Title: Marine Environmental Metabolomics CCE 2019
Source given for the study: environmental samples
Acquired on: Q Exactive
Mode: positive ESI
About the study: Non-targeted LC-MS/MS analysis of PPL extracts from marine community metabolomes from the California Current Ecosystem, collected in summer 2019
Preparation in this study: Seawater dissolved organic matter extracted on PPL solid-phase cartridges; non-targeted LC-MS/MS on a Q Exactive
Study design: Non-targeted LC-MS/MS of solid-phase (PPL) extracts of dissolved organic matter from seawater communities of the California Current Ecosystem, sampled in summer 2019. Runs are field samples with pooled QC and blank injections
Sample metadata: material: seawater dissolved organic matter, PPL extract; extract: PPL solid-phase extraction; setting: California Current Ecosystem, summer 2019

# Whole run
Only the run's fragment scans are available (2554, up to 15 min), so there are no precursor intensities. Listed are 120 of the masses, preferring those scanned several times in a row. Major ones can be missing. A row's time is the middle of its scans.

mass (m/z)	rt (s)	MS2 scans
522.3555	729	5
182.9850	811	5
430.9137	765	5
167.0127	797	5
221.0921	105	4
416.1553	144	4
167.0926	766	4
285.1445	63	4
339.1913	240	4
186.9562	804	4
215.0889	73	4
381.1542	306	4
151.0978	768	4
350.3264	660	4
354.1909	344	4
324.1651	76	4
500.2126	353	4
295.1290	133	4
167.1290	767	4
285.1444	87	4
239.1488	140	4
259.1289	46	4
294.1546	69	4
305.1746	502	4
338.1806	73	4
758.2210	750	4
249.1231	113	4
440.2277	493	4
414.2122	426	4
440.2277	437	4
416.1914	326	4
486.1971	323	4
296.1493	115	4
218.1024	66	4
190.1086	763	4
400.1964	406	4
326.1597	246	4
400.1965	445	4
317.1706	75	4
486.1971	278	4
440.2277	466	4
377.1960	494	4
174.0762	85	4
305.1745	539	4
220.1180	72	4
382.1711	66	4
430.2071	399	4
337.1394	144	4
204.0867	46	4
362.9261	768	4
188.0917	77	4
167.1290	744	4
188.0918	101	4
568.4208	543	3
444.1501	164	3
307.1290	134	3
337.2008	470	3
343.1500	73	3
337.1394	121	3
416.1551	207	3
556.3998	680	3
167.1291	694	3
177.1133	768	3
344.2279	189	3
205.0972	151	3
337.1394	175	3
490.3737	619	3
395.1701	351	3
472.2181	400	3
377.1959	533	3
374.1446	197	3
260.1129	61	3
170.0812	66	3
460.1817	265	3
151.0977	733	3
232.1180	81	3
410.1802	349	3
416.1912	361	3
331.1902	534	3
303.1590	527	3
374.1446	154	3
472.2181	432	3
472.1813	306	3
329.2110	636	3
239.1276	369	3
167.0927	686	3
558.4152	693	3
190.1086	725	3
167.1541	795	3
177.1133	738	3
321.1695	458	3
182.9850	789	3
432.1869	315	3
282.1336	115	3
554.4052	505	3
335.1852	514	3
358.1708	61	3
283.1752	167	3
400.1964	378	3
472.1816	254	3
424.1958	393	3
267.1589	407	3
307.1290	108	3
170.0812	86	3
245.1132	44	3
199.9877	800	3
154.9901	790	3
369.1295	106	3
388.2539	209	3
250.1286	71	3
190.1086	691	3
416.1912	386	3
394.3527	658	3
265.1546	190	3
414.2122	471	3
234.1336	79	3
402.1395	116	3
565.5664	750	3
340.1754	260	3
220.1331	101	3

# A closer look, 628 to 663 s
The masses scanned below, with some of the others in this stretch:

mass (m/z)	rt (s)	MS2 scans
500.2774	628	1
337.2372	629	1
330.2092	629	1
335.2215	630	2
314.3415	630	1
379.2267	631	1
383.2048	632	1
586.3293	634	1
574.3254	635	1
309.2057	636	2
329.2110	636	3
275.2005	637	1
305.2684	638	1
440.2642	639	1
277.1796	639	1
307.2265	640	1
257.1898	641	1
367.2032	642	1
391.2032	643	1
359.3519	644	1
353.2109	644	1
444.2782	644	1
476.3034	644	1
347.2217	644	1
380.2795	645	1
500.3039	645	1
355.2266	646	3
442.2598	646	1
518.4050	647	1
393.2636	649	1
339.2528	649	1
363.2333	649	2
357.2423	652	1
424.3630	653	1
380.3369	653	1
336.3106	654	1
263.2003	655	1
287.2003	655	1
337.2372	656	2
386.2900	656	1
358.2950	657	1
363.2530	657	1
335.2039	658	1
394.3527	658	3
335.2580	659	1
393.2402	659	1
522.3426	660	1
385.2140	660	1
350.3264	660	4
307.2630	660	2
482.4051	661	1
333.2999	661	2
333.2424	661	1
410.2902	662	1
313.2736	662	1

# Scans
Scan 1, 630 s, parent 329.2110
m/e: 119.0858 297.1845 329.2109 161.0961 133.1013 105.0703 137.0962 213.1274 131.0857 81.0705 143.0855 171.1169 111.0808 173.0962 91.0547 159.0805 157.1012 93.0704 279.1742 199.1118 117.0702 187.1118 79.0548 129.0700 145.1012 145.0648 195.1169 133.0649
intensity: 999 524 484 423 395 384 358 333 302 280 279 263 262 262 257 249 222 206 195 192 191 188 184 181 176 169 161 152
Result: Composition C21H29O3+; not identified further.
Peak formulas, by exact mass: 329.2109: C21H29O3+ precursor; 213.1274: C15H17O+; 199.1118: C14H15O+; 195.1169: C15H15+; 187.1118: C13H15O+; 173.0962: C12H13O+; 171.1169: C13H15+; 161.0961: C11H13O+; 159.0805: C11H11O+; 157.1012: C12H13+; 145.0648: C10H9O+; 143.0855: C11H11+; 137.0962: C9H13O+; 133.0649: C9H9O+; 131.0857: C10H11+; 129.0700: C10H9+; 119.0858: C9H11+; 117.0702: C9H9+; 111.0808: C7H11O+; 105.0703: C8H9+; 93.0704: C7H9+; 91.0547: C7H7+; 81.0705: C6H9+; 79.0548: C6H7+

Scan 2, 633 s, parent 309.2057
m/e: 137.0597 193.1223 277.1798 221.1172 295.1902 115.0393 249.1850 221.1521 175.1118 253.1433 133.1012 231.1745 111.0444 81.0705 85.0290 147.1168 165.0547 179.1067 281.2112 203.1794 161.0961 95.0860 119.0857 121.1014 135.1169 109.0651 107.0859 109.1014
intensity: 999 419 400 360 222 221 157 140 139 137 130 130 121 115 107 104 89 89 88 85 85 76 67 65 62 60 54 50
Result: Composition C18H29O4+; not identified further.
Peak formulas, by exact mass: 281.2112: C17H29O3+ loss of CO; 277.1798: C17H25O3+ loss of CH4O; 253.1433: C14H21O4+ loss of C4H8; 249.1850: C16H25O2+ loss of C2H4O2; 231.1745: C16H23O+ loss of C2H6O3; 221.1172: C13H17O3+ loss of C5H12O; 203.1794: C15H23+; 193.1223: C12H17O2+; 179.1067: C11H15O2+; 175.1118: C12H15O+; 165.0547: C9H9O3+; 161.0961: C11H13O+; 147.1168: C11H15+; 137.0597: C8H9O2+; 135.1169: C10H15+; 121.1014: C9H13+; 119.0857: C9H11+; 115.0393: C5H7O3+; 111.0444: C6H7O2+; 109.1014: C8H13+; 109.0651: C7H9O+; 107.0859: C8H11+; 95.0860: C7H11+; 85.0290: C4H5O2+; 81.0705: C6H9+

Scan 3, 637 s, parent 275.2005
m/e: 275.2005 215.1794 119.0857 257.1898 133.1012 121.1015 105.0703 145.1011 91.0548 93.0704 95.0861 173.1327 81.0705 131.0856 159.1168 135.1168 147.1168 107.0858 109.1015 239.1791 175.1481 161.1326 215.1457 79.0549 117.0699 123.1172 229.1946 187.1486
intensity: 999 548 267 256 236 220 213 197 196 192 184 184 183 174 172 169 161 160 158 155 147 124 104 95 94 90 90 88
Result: Composition C18H27O2+; not identified further.
Peak formulas, by exact mass: 275.2005: C18H27O2+ precursor; 257.1898: C18H25O+ loss of H2O; 215.1794: C16H23+ loss of C2H4O2; 187.1486: C14H19+ loss of C4H8O2; 175.1481: C13H19+; 173.1327: C13H17+; 161.1326: C12H17+; 159.1168: C12H15+; 147.1168: C11H15+; 135.1168: C10H15+; 131.0856: C10H11+; 123.1172: C9H15+; 121.1015: C9H13+; 119.0857: C9H11+; 117.0699: C9H9+; 109.1015: C8H13+; 107.0858: C8H11+; 105.0703: C8H9+; 95.0861: C7H11+; 93.0704: C7H9+; 91.0548: C7H7+; 81.0705: C6H9+; 79.0549: C6H7+

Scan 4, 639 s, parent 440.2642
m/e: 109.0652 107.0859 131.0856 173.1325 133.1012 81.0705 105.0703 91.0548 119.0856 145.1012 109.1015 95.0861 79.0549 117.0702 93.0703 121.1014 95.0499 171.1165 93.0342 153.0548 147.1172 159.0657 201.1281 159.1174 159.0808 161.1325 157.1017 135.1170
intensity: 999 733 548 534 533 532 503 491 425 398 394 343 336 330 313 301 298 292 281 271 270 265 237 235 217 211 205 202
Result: Likely formula C23H34O7 ([M+NH4]+, ion C23H38NO7+).
Peak formulas, by exact mass: 201.1281: C14H17O+; 173.1325: C13H17+; 171.1165: C13H15+; 161.1325: C12H17+; 159.1174: C12H15+; 159.0808: C11H11O+; 159.0657: C7H11O4+; 157.1017: C12H13+; 153.0548: C8H9O3+; 147.1172: C11H15+; 135.1170: C10H15+; 131.0856: C10H11+; 121.1014: C9H13+; 119.0856: C9H11+; 117.0702: C9H9+; 109.1015: C8H13+; 109.0652: C7H9O+; 107.0859: C8H11+; 105.0703: C8H9+; 95.0861: C7H11+; 95.0499: C6H7O+; 93.0703: C7H9+; 93.0342: C6H5O+; 91.0548: C7H7+; 81.0705: C6H9+; 79.0549: C6H7+

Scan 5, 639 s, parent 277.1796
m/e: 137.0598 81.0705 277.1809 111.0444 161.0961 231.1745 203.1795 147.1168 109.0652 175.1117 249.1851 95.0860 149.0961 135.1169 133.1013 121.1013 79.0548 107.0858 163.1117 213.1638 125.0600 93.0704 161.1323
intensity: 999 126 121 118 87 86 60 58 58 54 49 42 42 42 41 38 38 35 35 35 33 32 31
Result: Composition C17H25O3+; not identified further.
Peak formulas, by exact mass: 277.1809: C17H25O3+ precursor; 249.1851: C16H25O2+ loss of CO; 231.1745: C16H23O+ loss of CH2O2; 203.1795: C15H23+ loss of C2H2O3; 175.1117: C12H15O+; 161.0961: C11H13O+; 149.0961: C10H13O+; 147.1168: C11H15+; 137.0598: C8H9O2+; 135.1169: C10H15+; 111.0444: C6H7O2+; 109.0652: C7H9O+; 95.0860: C7H11+; 81.0705: C6H9+

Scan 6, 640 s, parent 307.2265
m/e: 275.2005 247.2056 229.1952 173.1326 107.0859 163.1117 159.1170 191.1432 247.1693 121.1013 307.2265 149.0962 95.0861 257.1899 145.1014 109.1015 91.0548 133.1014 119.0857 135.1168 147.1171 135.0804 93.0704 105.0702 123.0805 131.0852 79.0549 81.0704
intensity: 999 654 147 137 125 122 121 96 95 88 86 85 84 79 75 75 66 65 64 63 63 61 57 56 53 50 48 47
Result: Likely formula C19H30O3 ([M+H]+, ion C19H31O3+).
Peak formulas, by exact mass: 307.2265: C19H31O3+ precursor; 275.2005: C18H27O2+ loss of CH4O; 257.1899: C18H25O+; 247.2056: C17H27O+ loss of C2H4O2; 247.1693: C16H23O2+ loss of C3H8O; 229.1952: C17H25+ loss of C2H6O3; 191.1432: C13H19O+; 173.1326: C13H17+; 163.1117: C11H15O+; 159.1170: C12H15+; 149.0962: C10H13O+; 147.1171: C11H15+; 135.1168: C10H15+; 135.0804: C9H11O+; 131.0852: C10H11+; 123.0805: C8H11O+; 121.1013: C9H13+; 119.0857: C9H11+; 109.1015: C8H13+; 107.0859: C8H11+; 105.0702: C8H9+; 95.0861: C7H11+; 93.0704: C7H9+; 91.0548: C7H7+; 81.0704: C6H9+; 79.0549: C6H7+

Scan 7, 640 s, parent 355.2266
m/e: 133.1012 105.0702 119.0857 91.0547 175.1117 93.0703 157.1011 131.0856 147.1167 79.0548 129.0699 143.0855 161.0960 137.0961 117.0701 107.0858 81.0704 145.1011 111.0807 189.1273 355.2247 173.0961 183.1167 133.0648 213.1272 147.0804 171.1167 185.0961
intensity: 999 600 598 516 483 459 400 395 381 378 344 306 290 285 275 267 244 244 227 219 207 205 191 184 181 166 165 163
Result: Composition C23H31O3+; not identified further.
Peak formulas, by exact mass: 355.2247: C23H31O3+ precursor; 213.1272: C15H17O+; 189.1273: C13H17O+; 185.0961: C13H13O+; 183.1167: C14H15+; 175.1117: C12H15O+; 173.0961: C12H13O+; 171.1167: C13H15+; 161.0960: C11H13O+; 157.1011: C12H13+; 147.1167: C11H15+; 147.0804: C10H11O+; 143.0855: C11H11+; 137.0961: C9H13O+; 133.0648: C9H9O+; 131.0856: C10H11+; 129.0699: C10H9+; 119.0857: C9H11+; 117.0701: C9H9+; 111.0807: C7H11O+; 107.0858: C8H11+; 105.0702: C8H9+; 93.0703: C7H9+; 91.0547: C7H7+; 81.0704: C6H9+; 79.0548: C6H7+

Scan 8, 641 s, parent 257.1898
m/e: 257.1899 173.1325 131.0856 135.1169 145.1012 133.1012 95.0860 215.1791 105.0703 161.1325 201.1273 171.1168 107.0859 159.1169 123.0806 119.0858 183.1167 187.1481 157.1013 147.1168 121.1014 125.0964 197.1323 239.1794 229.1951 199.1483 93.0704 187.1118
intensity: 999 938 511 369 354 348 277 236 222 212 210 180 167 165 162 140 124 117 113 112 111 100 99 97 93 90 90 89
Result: Composition C18H25O+; not identified further.
Peak formulas, by exact mass: 257.1899: C18H25O+ precursor; 239.1794: C18H23+ loss of H2O; 229.1951: C17H25+ loss of CO; 201.1273: C14H17O+ loss of C4H8; 199.1483: C15H19+ loss of C3H6O; 197.1323: C15H17+ loss of C3H8O; 187.1481: C14H19+ loss of C4H6O; 187.1118: C13H15O+ loss of C5H10; 183.1167: C14H15+ loss of C4H10O; 173.1325: C13H17+ loss of C5H8O; 171.1168: C13H15+ loss of C5H10O; 161.1325: C12H17+ loss of C6H8O; 159.1169: C12H15+ loss of C6H10O; 157.1013: C12H13+; 147.1168: C11H15+; 135.1169: C10H15+; 131.0856: C10H11+; 125.0964: C8H13O+; 123.0806: C8H11O+; 121.1014: C9H13+; 119.0858: C9H11+; 107.0859: C8H11+; 105.0703: C8H9+; 95.0860: C7H11+; 93.0704: C7H9+

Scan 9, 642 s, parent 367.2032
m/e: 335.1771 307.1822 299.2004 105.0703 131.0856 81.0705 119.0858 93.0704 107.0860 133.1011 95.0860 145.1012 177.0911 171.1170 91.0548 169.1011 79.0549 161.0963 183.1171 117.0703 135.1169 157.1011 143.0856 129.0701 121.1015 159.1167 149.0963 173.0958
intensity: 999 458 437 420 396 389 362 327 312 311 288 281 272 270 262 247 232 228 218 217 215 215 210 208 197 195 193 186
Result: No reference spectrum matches. No formula scored well. Precursor loses CH4O to 335.1771, C2H4O2 to 307.1822. Small ions: 171.1170 C13H15+, 161.0963 C11H13O+, 149.0963 C10H13O+, 143.0856 C11H11+, 135.1169 C10H15+, 131.0856 C10H11+, 129.0701 C10H9+, 121.1015 C9H13+, 119.0858 C9H11+, 117.0703 C9H9+, 107.0860 C8H11+, 105.0703 C8H9+, 95.0860 C7H11+, 93.0704 C7H9+, 91.0548 C7H7+, 81.0705 C6H9+, 79.0549 C6H7+. Possible markers: 91.0548 (benzyl or tropylium).

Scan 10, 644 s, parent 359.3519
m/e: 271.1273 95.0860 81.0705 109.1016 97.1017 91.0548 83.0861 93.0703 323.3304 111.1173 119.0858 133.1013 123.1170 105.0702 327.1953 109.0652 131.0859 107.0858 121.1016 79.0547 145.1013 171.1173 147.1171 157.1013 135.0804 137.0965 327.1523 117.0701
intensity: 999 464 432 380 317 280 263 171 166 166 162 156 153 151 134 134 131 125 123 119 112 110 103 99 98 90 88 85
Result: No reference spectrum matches. No formula scored well. Small ions: 157.1013 C12H13+, 147.1171 C11H15+, 137.0965 C9H13O+, 135.0804 C9H11O+, 131.0859 C10H11+, 123.1170 C9H15+, 121.1016 C9H13+, 119.0858 C9H11+, 117.0701 C9H9+, 111.1173 C8H15+, 109.1016 C8H13+, 109.0652 C7H9O+, 107.0858 C8H11+, 105.0702 C8H9+, 97.1017 C7H13+, 95.0860 C7H11+, 93.0703 C7H9+, 91.0548 C7H7+, 83.0861 C6H11+, 81.0705 C6H9+, 79.0547 C6H7+. Possible markers: 91.0548 (benzyl or tropylium).

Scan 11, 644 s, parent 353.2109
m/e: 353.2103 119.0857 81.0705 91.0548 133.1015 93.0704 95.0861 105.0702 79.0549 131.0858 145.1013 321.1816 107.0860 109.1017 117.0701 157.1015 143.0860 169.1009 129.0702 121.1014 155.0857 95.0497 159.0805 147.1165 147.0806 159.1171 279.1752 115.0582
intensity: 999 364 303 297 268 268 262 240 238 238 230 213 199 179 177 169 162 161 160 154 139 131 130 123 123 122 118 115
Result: Composition C23H29O3+; not identified further.
Peak formulas, by exact mass: 353.2103: C23H29O3+ precursor; 279.1752: C20H23O+ loss of C3H6O2; 169.1009: C13H13+; 159.1171: C12H15+; 159.0805: C11H11O+; 157.1015: C12H13+; 155.0857: C12H11+; 147.1165: C11H15+; 147.0806: C10H11O+; 143.0860: C11H11+; 131.0858: C10H11+; 129.0702: C10H9+; 121.1014: C9H13+; 119.0857: C9H11+; 117.0701: C9H9+; 109.1017: C8H13+; 107.0860: C8H11+; 105.0702: C8H9+; 95.0861: C7H11+; 95.0497: C6H7O+; 93.0704: C7H9+; 91.0548: C7H7+; 81.0705: C6H9+; 79.0549: C6H7+

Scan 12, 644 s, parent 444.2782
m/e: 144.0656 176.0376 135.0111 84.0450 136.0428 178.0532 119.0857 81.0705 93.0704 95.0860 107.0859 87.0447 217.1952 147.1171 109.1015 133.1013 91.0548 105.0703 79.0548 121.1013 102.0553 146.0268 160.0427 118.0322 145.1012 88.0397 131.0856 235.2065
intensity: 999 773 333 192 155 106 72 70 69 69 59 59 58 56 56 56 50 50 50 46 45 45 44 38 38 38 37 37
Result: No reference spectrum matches. No formula scored well. Small ions: 147.1171 C11H15+, 144.0656 C6H10NO3+, 119.0857 C9H11+, 109.1015 C8H13+, 107.0859 C8H11+, 105.0703 C8H9+, 95.0860 C7H11+, 93.0704 C7H9+, 91.0548 C7H7+, 87.0447 C4H7O2+, 84.0450 C4H6NO+, 81.0705 C6H9+. Possible markers: 84.0450 (glutamate or glutamine fragment).

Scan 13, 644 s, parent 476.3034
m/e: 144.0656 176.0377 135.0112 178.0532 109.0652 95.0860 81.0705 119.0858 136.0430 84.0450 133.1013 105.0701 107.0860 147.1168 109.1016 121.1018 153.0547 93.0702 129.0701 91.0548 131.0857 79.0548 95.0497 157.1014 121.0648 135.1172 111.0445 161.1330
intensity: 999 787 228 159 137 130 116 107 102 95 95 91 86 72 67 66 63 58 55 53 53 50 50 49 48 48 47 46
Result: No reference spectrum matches. Formula candidates: C24H46NO6S+ 0.81. Under C24H46NO6S+: fragment formulas: 178.0532 C6H12NO3S+, 176.0377 C6H10NO3S+, 161.1330 C12H17+, 157.1014 C12H13+, 153.0547 C8H9O3+, 147.1168 C11H15+, 144.0656 C6H10NO3+, 136.0430 C4H10NO2S+, 135.1172 C10H15+, 135.0112 C4H7O3S+, 131.0857 C10H11+, 129.0701 C10H9+, 121.1018 C9H13+, 121.0648 C8H9O+, 119.0858 C9H11+, 111.0445 C6H7O2+, 109.1016 C8H13+, 109.0652 C7H9O+, 107.0860 C8H11+, 105.0701 C8H9+, 95.0860 C7H11+, 95.0497 C6H7O+, 93.0702 C7H9+, 91.0548 C7H7+, 84.0450 C4H6NO+, 81.0705 C6H9+, 79.0548 C6H7+.

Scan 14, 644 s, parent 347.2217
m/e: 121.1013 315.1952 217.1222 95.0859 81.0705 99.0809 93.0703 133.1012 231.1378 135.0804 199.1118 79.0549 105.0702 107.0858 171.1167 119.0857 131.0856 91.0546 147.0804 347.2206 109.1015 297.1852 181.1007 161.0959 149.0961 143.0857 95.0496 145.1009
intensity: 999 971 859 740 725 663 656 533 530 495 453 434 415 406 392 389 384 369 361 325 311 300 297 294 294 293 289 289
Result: Composition C21H31O4+; not identified further.
Peak formulas, by exact mass: 347.2206: C21H31O4+ precursor; 297.1852: C20H25O2+; 231.1378: C15H19O2+; 217.1222: C14H17O2+; 199.1118: C14H15O+; 171.1167: C13H15+; 161.0959: C11H13O+; 149.0961: C10H13O+; 147.0804: C10H11O+; 143.0857: C11H11+; 135.0804: C9H11O+; 131.0856: C10H11+; 121.1013: C9H13+; 119.0857: C9H11+; 109.1015: C8H13+; 107.0858: C8H11+; 105.0702: C8H9+; 99.0809: C6H11O+; 95.0859: C7H11+; 95.0496: C6H7O+; 93.0703: C7H9+; 91.0546: C7H7+; 81.0705: C6H9+; 79.0549: C6H7+

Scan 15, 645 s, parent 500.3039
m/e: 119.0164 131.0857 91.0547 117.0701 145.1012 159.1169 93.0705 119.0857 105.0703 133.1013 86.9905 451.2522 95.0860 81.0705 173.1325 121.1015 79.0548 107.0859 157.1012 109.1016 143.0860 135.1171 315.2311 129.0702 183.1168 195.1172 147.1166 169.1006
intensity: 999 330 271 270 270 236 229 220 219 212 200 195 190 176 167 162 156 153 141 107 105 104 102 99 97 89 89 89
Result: Likely formula C26H42O6S ([M+NH4]+, ion C26H46NO6S+).
Peak formulas, by exact mass: 451.2522: C25H39O5S+; 195.1172: C15H15+; 183.1168: C14H15+; 173.1325: C13H17+; 159.1169: C12H15+; 157.1012: C12H13+; 147.1166: C11H15+; 143.0860: C11H11+; 135.1171: C10H15+; 131.0857: C10H11+; 129.0702: C10H9+; 121.1015: C9H13+; 119.0857: C9H11+; 119.0164: C4H7O2S+; 117.0701: C9H9+; 109.1016: C8H13+; 107.0859: C8H11+; 105.0703: C8H9+; 95.0860: C7H11+; 93.0705: C7H9+; 91.0547: C7H7+; 86.9905: C3H3OS+; 81.0705: C6H9+; 79.0548: C6H7+

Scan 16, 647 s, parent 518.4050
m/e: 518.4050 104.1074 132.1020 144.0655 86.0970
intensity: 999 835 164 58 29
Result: Composition C28H56NO7+; not identified further.
Peak formulas, by exact mass: 518.4050: C28H56NO7+ precursor; 144.0655: C6H10NO3+; 132.1020: C6H14NO2+; 104.1074: C5H14NO+

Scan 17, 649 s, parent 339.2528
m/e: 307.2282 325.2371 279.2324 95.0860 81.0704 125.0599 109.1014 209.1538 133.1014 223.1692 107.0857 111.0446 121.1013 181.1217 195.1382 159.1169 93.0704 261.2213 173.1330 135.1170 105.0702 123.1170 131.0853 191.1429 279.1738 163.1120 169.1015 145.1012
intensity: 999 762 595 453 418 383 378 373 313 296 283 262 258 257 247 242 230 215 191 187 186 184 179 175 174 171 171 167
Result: Composition C20H35O4+; not identified further.
Peak formulas, by exact mass: 307.2282: C19H31O3+ loss of CH4O; 279.2324: C18H31O2+ loss of C2H4O2; 261.2213: C18H29O+ loss of C2H6O3; 223.1692: C14H23O2+; 209.1538: C13H21O2+; 195.1382: C12H19O2+; 191.1429: C13H19O+; 173.1330: C13H17+; 169.1015: C13H13+; 163.1120: C11H15O+; 159.1169: C12H15+; 135.1170: C10H15+; 131.0853: C10H11+; 125.0599: C7H9O2+; 123.1170: C9H15+; 121.1013: C9H13+; 111.0446: C6H7O2+; 109.1014: C8H13+; 107.0857: C8H11+; 105.0702: C8H9+; 95.0860: C7H11+; 93.0704: C7H9+; 81.0704: C6H9+

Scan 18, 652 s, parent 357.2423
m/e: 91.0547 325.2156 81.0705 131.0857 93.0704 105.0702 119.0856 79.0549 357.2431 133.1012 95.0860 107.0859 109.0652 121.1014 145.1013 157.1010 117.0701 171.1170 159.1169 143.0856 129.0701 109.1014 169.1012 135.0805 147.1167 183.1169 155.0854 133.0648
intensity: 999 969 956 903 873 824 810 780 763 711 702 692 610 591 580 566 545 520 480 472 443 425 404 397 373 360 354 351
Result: Composition C23H33O3+; not identified further.
Peak formulas, by exact mass: 357.2431: C23H33O3+ precursor; 183.1169: C14H15+; 171.1170: C13H15+; 169.1012: C13H13+; 159.1169: C12H15+; 157.1010: C12H13+; 155.0854: C12H11+; 147.1167: C11H15+; 143.0856: C11H11+; 135.0805: C9H11O+; 133.0648: C9H9O+; 131.0857: C10H11+; 129.0701: C10H9+; 121.1014: C9H13+; 119.0856: C9H11+; 117.0701: C9H9+; 109.1014: C8H13+; 109.0652: C7H9O+; 107.0859: C8H11+; 105.0702: C8H9+; 95.0860: C7H11+; 93.0704: C7H9+; 91.0547: C7H7+; 81.0705: C6H9+; 79.0549: C6H7+

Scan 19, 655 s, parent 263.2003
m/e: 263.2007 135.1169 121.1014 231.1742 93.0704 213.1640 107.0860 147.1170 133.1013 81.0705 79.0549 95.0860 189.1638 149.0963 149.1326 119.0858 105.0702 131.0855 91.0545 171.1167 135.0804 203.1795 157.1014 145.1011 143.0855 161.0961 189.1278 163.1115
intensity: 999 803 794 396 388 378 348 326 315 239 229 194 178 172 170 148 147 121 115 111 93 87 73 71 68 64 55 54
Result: Composition C17H27O2+; not identified further.
Peak formulas, by exact mass: 263.2007: C17H27O2+ precursor; 231.1742: C16H23O+ loss of CH4O; 213.1640: C16H21+; 203.1795: C15H23+ loss of C2H4O2; 189.1638: C14H21+ loss of C3H6O2; 189.1278: C13H17O+ loss of C4H10O; 163.1115: C11H15O+; 161.0961: C11H13O+; 149.1326: C11H17+; 149.0963: C10H13O+; 147.1170: C11H15+; 143.0855: C11H11+; 135.1169: C10H15+; 135.0804: C9H11O+; 131.0855: C10H11+; 121.1014: C9H13+; 119.0858: C9H11+; 107.0860: C8H11+; 105.0702: C8H9+; 95.0860: C7H11+; 93.0704: C7H9+; 91.0545: C7H7+; 81.0705: C6H9+; 79.0549: C6H7+

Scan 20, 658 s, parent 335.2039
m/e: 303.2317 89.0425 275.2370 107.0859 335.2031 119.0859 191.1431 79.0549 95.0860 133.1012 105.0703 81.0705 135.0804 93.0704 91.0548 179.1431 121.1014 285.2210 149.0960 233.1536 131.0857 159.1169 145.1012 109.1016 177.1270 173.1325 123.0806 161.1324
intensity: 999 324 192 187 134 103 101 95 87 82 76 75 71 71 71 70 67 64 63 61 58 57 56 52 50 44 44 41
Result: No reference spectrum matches. No formula scored well. Small ions: 159.1169 C12H15+, 135.0804 C9H11O+, 131.0857 C10H11+, 121.1014 C9H13+, 119.0859 C9H11+, 109.1016 C8H13+, 107.0859 C8H11+, 105.0703 C8H9+, 95.0860 C7H11+, 93.0704 C7H9+, 91.0548 C7H7+, 81.0705 C6H9+, 79.0549 C6H7+.

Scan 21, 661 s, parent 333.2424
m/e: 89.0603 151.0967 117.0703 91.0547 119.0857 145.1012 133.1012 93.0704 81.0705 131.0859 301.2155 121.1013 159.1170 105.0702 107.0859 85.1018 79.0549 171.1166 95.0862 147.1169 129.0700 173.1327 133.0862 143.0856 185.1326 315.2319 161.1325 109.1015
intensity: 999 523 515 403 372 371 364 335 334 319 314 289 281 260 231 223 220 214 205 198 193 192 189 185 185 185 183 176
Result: Likely formula C21H32O3 ([M+H]+, ion C21H33O3+).
Peak formulas, by exact mass: 315.2319: C21H31O2+ loss of H2O; 185.1326: C14H17+; 173.1327: C13H17+; 171.1166: C13H15+; 161.1325: C12H17+; 159.1170: C12H15+; 147.1169: C11H15+; 143.0856: C11H11+; 131.0859: C10H11+; 129.0700: C10H9+; 121.1013: C9H13+; 119.0857: C9H11+; 117.0703: C9H9+; 109.1015: C8H13+; 107.0859: C8H11+; 105.0702: C8H9+; 95.0862: C7H11+; 93.0704: C7H9+; 91.0547: C7H7+; 85.1018: C6H13+; 81.0705: C6H9+; 79.0549: C6H7+

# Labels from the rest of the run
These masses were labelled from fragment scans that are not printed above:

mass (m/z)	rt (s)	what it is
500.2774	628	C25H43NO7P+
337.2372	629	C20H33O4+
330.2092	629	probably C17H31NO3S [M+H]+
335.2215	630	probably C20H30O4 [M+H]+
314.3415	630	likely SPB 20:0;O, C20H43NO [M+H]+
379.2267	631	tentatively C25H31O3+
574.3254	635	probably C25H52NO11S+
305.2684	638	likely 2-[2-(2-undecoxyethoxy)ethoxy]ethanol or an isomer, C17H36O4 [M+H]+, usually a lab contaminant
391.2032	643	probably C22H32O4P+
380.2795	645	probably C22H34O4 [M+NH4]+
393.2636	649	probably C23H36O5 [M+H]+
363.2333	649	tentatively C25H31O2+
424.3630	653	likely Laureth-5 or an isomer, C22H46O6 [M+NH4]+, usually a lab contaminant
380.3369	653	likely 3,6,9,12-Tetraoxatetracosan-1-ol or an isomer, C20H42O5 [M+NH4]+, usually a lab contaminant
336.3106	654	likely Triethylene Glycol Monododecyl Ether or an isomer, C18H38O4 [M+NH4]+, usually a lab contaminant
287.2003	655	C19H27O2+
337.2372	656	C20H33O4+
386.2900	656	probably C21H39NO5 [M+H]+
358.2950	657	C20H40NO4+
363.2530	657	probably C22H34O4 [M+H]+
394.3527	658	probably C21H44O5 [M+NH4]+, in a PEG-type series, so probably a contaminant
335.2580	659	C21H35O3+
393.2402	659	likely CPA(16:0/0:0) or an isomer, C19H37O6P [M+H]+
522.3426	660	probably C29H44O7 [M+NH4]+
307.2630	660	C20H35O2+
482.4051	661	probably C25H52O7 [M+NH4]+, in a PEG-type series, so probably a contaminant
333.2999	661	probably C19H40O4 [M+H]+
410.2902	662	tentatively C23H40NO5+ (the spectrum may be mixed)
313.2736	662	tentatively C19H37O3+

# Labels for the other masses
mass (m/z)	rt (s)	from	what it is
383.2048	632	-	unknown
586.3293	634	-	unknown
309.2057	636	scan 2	C18H29O4+
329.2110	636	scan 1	C21H29O3+
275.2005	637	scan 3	C18H27O2+
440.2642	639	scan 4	probably C23H34O7 [M+NH4]+
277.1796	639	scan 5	C17H25O3+
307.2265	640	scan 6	probably C19H30O3 [M+H]+
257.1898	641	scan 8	C18H25O+
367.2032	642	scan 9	unknown
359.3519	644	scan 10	unknown
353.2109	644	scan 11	C23H29O3+
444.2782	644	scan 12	unknown
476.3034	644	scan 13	unknown
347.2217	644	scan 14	C21H31O4+
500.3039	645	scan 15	probably C26H42O6S [M+NH4]+
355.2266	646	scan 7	C23H31O3+
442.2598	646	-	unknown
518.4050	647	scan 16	C28H56NO7+
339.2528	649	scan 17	C20H35O4+
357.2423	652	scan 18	C23H33O3+
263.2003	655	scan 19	C17H27O2+
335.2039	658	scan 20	unknown
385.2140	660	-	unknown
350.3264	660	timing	probably [M+NH4]+ of the molecule that gives 333.2999 (C19H40O4)
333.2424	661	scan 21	probably C21H32O3 [M+H]+

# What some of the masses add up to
- At 661 s, 2 masses probably come from one molecule, C19H40O4: 333.2999 [M+H]+ and 350.3264 [M+NH4]+.